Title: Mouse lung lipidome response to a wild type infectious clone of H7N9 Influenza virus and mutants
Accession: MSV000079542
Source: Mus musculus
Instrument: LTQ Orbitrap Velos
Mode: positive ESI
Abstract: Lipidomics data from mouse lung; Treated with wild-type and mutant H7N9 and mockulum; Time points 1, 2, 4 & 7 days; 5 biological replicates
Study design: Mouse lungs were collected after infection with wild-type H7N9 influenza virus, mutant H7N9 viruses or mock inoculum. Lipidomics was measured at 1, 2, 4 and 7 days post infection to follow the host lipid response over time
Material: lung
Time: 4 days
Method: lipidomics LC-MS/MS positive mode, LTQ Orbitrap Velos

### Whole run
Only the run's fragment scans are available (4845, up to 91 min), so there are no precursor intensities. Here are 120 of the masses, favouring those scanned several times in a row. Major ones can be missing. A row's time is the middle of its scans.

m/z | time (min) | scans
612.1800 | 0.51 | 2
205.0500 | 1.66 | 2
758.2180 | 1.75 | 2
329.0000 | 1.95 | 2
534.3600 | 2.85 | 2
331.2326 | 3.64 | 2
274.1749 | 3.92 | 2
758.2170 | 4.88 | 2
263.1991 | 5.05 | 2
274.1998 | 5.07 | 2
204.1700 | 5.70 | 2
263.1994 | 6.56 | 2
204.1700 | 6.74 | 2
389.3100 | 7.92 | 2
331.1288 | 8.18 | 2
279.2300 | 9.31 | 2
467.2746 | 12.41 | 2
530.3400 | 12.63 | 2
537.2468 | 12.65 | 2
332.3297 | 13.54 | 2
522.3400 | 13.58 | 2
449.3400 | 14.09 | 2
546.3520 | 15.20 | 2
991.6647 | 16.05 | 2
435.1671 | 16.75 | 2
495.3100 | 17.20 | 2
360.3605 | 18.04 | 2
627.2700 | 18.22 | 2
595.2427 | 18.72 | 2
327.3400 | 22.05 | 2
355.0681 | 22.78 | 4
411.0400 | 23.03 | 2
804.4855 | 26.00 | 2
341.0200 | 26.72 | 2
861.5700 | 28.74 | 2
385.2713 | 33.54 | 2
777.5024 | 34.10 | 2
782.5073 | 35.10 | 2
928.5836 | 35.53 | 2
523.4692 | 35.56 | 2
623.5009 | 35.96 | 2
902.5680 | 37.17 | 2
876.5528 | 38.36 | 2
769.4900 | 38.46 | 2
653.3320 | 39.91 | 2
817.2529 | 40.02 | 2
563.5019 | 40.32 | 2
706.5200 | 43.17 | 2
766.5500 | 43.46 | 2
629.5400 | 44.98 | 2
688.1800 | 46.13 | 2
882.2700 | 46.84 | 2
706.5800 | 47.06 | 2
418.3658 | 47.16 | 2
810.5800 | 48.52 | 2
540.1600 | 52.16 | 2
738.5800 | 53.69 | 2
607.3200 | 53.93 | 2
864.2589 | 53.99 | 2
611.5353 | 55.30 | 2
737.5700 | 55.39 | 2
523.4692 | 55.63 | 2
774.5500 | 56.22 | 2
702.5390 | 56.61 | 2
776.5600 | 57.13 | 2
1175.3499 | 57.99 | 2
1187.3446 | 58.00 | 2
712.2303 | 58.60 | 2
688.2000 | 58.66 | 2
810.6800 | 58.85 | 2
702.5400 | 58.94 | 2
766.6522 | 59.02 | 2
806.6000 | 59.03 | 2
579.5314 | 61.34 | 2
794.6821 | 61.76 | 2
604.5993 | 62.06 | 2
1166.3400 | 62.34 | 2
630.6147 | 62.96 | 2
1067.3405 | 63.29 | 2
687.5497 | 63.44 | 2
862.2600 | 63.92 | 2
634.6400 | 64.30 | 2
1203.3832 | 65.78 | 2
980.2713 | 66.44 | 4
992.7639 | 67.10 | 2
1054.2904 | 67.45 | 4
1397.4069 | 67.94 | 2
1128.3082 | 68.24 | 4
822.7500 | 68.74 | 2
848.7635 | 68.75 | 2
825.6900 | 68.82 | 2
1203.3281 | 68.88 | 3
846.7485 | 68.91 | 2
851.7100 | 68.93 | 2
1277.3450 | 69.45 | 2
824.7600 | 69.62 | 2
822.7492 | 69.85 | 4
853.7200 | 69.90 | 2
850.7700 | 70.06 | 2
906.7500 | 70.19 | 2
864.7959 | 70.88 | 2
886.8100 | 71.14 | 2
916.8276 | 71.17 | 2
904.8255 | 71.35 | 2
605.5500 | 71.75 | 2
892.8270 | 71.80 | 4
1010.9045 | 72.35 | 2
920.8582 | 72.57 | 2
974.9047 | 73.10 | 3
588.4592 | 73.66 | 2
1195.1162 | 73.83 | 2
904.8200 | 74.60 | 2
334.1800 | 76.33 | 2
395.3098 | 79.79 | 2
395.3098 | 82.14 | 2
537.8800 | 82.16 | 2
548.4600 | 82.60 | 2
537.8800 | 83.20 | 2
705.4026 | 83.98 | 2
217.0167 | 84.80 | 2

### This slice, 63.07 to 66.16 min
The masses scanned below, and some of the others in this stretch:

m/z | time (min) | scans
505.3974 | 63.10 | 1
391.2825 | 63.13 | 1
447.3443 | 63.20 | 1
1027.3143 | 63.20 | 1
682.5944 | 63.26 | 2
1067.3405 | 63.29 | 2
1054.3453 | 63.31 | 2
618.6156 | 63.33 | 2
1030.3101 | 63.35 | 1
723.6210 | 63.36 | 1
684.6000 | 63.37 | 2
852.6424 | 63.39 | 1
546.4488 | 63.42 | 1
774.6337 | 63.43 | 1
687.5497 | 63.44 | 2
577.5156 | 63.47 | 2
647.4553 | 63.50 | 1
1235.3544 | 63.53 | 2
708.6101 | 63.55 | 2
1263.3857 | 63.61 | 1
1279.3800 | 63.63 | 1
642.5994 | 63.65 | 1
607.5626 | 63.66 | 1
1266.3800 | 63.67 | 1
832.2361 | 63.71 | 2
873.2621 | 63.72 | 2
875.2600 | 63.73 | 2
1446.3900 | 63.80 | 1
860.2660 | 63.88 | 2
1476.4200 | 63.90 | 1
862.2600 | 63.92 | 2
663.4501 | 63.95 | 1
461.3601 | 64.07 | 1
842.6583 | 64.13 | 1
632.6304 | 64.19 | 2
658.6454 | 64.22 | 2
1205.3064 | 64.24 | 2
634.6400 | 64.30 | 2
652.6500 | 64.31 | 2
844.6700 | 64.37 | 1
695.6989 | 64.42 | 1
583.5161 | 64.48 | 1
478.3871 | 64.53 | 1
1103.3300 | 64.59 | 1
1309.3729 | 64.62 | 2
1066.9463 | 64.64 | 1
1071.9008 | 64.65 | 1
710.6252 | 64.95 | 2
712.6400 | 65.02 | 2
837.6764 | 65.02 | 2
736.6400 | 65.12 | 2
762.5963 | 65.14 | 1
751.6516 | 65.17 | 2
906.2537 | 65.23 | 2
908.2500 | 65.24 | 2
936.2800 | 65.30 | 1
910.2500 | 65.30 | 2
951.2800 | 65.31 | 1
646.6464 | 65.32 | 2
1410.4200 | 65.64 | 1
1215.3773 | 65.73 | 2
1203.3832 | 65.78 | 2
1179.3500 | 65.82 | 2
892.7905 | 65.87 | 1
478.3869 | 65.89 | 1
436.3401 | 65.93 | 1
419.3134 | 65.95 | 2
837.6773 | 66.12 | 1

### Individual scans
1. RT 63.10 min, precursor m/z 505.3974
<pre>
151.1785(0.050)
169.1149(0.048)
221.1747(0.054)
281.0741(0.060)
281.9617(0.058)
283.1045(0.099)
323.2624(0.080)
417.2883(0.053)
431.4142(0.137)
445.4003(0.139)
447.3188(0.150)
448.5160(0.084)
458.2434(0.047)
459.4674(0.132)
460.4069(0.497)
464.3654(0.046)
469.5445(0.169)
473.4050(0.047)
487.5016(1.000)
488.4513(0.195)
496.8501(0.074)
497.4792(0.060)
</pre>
Reads as siloxane background ion. This scan alone may not settle the call. Confidence 0.93.

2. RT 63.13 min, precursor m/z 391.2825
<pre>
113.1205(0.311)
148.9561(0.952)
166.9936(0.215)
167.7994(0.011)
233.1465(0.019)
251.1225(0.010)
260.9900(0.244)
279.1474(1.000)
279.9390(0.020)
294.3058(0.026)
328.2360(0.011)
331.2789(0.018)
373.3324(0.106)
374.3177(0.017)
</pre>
Tentative composition C24H39O4+. This scan alone may not settle the call. Much of the strong signal is not assigned to this ion.

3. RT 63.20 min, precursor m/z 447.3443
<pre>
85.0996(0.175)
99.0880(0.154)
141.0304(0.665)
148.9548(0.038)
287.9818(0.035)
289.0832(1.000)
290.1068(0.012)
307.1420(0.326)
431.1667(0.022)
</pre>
Tentative composition C28H47O4+. Much of the strong signal is not assigned to this ion.

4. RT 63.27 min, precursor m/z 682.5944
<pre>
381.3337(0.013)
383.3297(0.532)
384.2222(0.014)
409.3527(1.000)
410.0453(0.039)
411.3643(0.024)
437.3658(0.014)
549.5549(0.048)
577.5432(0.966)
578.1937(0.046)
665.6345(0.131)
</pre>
Ion formula C41H80NO6+; adduct and structure open. This scan alone may not settle the call.

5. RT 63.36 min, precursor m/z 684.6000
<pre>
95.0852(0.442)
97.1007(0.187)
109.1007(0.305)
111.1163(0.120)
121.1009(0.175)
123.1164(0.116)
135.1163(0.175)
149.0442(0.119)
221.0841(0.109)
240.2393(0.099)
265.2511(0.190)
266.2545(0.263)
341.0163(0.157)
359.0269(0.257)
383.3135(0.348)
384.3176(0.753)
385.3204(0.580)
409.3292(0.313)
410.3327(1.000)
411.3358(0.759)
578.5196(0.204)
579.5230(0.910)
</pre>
Reads as siloxane background ion. This scan alone may not settle the call. Confidence 0.93.

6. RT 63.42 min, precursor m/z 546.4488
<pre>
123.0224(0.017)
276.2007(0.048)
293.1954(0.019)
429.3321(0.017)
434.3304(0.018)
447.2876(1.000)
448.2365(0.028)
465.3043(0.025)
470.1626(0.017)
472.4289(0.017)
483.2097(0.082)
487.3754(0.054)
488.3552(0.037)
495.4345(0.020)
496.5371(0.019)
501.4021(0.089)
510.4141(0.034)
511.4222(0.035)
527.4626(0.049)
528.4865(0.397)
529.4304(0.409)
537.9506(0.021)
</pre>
Tentative composition C34H60NO4+. This scan alone may not settle the call.

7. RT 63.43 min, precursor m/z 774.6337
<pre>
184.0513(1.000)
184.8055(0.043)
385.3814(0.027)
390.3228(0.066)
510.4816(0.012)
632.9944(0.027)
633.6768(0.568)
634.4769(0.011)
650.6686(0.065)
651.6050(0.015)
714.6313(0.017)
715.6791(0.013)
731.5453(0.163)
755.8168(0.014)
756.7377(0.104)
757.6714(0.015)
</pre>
Tentative composition C44H89NO7P+. This scan alone may not settle the call. Confidence 0.71.

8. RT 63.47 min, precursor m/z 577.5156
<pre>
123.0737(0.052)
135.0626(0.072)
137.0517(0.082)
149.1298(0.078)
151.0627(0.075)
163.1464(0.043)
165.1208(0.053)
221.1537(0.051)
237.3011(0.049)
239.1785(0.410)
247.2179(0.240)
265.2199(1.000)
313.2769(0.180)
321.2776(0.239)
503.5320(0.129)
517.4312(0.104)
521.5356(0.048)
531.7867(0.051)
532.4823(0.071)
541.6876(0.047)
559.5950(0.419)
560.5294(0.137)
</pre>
Tentative composition C37H69O4+.

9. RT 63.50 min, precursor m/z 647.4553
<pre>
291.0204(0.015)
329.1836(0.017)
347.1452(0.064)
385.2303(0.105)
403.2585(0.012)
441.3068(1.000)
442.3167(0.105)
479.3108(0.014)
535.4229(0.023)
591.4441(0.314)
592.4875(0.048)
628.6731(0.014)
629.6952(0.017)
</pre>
Ion formula C42H64O3P+; adduct and structure open. This scan alone may not settle the call.

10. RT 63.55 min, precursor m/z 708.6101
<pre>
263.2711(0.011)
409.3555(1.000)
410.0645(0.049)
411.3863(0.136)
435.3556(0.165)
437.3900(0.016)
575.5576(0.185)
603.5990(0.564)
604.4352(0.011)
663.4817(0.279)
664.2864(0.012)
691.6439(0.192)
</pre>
Ion formula C43H82NO6+; adduct and structure open. This scan alone may not settle the call.

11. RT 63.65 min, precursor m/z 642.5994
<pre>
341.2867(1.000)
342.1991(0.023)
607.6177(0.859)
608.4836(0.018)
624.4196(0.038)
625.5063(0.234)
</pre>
Tentative composition C39H80NO5+. Much of the strong signal is not assigned to this ion.

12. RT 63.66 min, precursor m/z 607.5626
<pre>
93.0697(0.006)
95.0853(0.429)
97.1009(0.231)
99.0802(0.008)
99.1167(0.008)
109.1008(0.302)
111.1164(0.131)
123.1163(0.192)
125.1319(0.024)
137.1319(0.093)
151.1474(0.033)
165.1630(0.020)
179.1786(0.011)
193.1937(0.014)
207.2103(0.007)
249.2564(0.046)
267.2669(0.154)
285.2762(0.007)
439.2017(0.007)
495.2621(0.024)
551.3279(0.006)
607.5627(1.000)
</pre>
Ion formula C39H75O4+; adduct and structure open. Confidence 1.00. Likely class: Glycerolipids.
Peaks:
  607.5627 precursor
  267.2669 C18H35O+
  249.2564 C18H33+
  165.1630 C12H21+
  151.1474 C11H19+
  137.1319 C10H17+
  125.1319 C9H17+
  123.1163 C9H15+
  111.1164 C8H15+
  109.1008 C8H13+
  97.1009 C7H13+
  95.0853 C7H11+

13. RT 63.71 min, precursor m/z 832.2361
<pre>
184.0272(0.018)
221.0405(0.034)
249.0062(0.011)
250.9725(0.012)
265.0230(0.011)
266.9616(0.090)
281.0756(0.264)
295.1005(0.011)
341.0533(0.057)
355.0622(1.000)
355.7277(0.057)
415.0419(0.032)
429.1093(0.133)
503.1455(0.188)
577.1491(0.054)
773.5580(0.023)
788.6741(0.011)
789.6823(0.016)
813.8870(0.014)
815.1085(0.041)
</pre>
Reads as siloxane background ion. This scan alone may not settle the call. Confidence 0.93.

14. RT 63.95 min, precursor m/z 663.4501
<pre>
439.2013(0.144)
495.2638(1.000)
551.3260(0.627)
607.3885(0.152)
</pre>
Likely Tris(2,4-di-tert-butylphenyl)phosphate, CC(C)(C)c1ccc(OP(=O)(Oc2ccc(C(C)(C)C)cc2C(C)(C)C)Oc2ccc(C(C)(C)C)cc2C(C)(C)C)c(C(C)(C)C)c1 (C42H63O4P, [M+H]+). Confidence 0.80. Likely class: Organic phosphoric acids and derivatives.
Peaks:
  607.3885 C38H56O4P+
  551.3260 C34H48O4P+
  495.2638 C30H40O4P+
  439.2013 C26H32O4P+
Candidates for C42H63O4P [M+H]+, with the chance of each:
  80% Tris(2,4-di-tert-butylphenyl)phosphate, CC(C)(C)c1ccc(OP(=O)(Oc2ccc(C(C)(C)C)cc2C(C)(C)C)Oc2ccc(C(C)(C)C)cc2C(C)(C)C)c(C(C)(C)C)c1
  4% tris(3,5-ditert-butylphenyl) phosphate, CC(C)(C)c1cc(OP(=O)(Oc2cc(C(C)(C)C)cc(C(C)(C)C)c2)Oc2cc(C(C)(C)C)cc(C(C)(C)C)c2)cc(C(C)(C)C)c1
  16% something else

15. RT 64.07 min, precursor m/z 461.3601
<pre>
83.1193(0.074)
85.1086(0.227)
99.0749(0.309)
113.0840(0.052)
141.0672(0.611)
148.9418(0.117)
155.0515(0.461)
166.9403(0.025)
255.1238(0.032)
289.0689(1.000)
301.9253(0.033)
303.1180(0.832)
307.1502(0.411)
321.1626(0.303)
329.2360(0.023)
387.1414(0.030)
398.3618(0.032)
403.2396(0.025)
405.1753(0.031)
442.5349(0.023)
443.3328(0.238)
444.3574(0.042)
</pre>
Ion formula C29H49O4+; adduct and structure open. This scan alone may not settle the call. Much of the strong signal is not assigned to this ion.

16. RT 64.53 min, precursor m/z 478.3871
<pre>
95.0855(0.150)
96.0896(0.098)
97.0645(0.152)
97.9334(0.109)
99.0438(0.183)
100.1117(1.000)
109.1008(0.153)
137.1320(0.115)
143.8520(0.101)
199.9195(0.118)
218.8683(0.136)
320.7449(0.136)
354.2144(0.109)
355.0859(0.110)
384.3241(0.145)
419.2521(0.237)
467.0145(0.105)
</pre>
Tentative composition C29H52NO4+. This scan alone may not settle the call. Confidence 0.83.
Peaks:
  384.3241 C26H42NO+
  137.1320 C10H17+
  109.1008 C8H13+
  99.0438 C5H7O2+
  97.0645 C6H9O+
  95.0855 C7H11+

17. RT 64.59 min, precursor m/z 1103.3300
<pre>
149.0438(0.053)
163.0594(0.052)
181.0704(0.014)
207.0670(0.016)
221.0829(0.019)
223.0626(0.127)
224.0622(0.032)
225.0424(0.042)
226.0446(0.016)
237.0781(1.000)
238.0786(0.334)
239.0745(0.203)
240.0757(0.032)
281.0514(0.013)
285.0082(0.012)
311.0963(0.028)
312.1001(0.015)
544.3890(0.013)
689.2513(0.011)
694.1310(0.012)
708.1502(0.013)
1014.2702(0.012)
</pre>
Fragments with one fitting formula: 163.0594 C6H11O5+, 149.0438 C5H9O5+.

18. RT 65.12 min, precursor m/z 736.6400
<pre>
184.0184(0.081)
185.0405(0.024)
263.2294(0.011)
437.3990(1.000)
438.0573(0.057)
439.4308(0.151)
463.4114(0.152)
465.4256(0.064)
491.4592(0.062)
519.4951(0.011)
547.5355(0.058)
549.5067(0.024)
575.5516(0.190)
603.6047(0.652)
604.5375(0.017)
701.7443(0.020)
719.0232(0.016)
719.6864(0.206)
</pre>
Tentative composition C45H86NO6+.

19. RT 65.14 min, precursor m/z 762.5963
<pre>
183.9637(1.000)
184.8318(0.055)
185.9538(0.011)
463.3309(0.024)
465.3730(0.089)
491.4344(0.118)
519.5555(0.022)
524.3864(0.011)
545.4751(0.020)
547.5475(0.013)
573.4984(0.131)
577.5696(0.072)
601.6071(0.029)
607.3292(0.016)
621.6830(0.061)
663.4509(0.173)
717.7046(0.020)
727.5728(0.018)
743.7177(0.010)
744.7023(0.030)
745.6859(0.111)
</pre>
Tentative composition C42H85NO8P+. Confidence 0.78.
Peaks:
  573.4984 C34H70O4P+
  183.9637 C2H3NO7P+

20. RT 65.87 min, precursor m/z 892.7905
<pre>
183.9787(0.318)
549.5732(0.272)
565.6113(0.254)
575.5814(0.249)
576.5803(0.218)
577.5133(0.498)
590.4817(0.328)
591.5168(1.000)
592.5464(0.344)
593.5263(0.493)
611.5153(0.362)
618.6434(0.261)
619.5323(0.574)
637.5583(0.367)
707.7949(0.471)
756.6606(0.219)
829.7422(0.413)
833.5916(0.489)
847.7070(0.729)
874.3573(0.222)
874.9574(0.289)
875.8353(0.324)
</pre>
Tentative composition C55H106NO7+.

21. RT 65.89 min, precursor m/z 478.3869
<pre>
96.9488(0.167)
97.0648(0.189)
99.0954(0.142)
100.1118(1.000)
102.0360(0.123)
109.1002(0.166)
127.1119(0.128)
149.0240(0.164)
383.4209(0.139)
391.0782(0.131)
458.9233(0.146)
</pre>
Tentative composition C29H52NO4+. Confidence 0.72.
Peaks:
  127.1119 C8H15O+
  109.1002 C8H13+
  100.1118 C6H14N+
  97.0648 C6H9O+

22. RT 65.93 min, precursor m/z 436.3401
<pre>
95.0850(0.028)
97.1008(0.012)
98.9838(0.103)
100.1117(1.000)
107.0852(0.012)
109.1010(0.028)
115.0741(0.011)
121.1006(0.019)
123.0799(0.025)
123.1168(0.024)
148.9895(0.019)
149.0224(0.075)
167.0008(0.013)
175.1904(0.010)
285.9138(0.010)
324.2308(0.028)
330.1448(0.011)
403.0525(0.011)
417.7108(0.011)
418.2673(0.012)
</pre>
Tentative composition C26H46NO4+. This ion alone may not settle the call. Confidence 0.84.
Peaks:
  149.0224 C8H5O3+

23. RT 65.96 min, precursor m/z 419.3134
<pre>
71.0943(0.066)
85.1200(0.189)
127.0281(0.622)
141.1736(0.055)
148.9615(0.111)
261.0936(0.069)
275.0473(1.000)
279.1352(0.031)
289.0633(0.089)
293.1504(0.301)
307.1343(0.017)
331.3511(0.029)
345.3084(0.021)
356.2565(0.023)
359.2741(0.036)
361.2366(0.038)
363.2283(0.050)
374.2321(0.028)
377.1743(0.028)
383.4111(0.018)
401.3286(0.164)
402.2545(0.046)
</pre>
Ion formula C26H43O4+; adduct and structure open. This scan alone may not settle the call. Much of the strong signal is not assigned to this ion.

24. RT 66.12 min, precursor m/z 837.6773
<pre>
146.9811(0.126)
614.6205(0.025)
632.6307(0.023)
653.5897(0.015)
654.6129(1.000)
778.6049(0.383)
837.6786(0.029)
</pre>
Probably SM 42:1;O2, C47H95N2O6P, as [M+Na]+. Confidence 0.83.
Peaks:
  837.6786 precursor
  778.6049 C44H86NNaO6P+
  146.9811 C2H5NaO4P+

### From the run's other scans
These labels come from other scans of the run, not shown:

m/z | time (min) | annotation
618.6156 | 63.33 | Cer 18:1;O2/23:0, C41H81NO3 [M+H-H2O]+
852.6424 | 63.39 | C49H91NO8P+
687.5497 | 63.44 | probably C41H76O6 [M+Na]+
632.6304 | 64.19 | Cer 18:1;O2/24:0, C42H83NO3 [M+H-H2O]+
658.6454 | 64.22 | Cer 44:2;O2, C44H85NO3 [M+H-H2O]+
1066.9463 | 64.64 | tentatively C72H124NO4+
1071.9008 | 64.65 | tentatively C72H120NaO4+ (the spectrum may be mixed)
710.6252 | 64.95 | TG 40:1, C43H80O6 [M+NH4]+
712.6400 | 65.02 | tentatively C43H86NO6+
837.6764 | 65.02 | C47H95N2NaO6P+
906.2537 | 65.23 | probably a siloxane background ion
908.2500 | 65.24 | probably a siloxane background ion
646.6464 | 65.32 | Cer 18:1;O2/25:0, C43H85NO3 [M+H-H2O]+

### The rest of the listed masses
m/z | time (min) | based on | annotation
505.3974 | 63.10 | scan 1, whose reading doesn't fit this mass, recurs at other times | no label (perhaps background, or a peak's tail)
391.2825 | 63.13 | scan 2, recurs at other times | tentatively C24H39O4+ (the spectrum may be mixed) (perhaps background, or a peak's tail)
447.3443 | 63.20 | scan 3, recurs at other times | tentatively C28H47O4+ (the spectrum may be mixed) (perhaps background, or a peak's tail)
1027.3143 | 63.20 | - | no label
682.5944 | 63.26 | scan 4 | probably C41H80NO6+
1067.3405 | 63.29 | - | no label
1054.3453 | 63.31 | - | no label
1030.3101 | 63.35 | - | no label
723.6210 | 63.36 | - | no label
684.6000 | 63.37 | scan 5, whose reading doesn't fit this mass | no label
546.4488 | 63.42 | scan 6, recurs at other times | tentatively C34H60NO4+ (perhaps background, or a peak's tail)
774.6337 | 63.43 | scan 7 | tentatively C44H89NO7P+
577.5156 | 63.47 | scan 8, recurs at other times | tentatively C37H69O4+ (perhaps background, or a peak's tail)
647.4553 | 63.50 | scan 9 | probably C42H64O3P+
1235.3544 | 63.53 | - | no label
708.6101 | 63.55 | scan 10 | probably C43H82NO6+
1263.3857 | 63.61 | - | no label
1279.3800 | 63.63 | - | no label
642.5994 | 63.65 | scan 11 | tentatively C39H80NO5+ (the spectrum may be mixed)
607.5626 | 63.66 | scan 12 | C39H75O4+
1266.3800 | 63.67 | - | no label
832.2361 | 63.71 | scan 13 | probably a siloxane background ion
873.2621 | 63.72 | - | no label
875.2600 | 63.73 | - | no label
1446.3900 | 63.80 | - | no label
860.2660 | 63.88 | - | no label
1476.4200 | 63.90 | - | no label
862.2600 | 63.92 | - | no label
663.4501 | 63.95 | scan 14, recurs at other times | likely Tris(2,4-di-tert-butylphenyl)phosphate, C42H63O4P [M+H]+, usually a lab contaminant (perhaps background, or a peak's tail)
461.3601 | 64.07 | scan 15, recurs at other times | probably C29H49O4+ (the spectrum may be mixed) (perhaps background, or a peak's tail)
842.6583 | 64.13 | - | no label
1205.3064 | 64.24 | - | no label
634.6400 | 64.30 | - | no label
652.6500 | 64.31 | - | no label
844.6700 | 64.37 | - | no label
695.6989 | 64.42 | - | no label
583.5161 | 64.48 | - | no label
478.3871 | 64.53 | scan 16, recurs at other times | tentatively C29H52NO4+ (perhaps background, or a peak's tail)
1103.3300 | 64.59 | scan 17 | no label
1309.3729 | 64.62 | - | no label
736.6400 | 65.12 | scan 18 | tentatively C45H86NO6+
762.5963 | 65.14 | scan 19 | tentatively C42H85NO8P+
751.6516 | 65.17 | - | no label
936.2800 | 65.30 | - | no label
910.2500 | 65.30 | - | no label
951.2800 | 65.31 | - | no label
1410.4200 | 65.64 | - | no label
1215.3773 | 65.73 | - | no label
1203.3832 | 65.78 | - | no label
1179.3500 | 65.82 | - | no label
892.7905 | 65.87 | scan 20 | tentatively C55H106NO7+
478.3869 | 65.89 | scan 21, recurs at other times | tentatively C29H52NO4+ (perhaps background, or a peak's tail)
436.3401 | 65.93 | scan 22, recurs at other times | tentatively C26H46NO4+ (perhaps background, or a peak's tail)
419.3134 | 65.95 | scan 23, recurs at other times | probably C26H43O4+ (the spectrum may be mixed) (perhaps background, or a peak's tail)
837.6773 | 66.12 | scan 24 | likely SM 42:1;O2, C47H95N2O6P [M+Na]+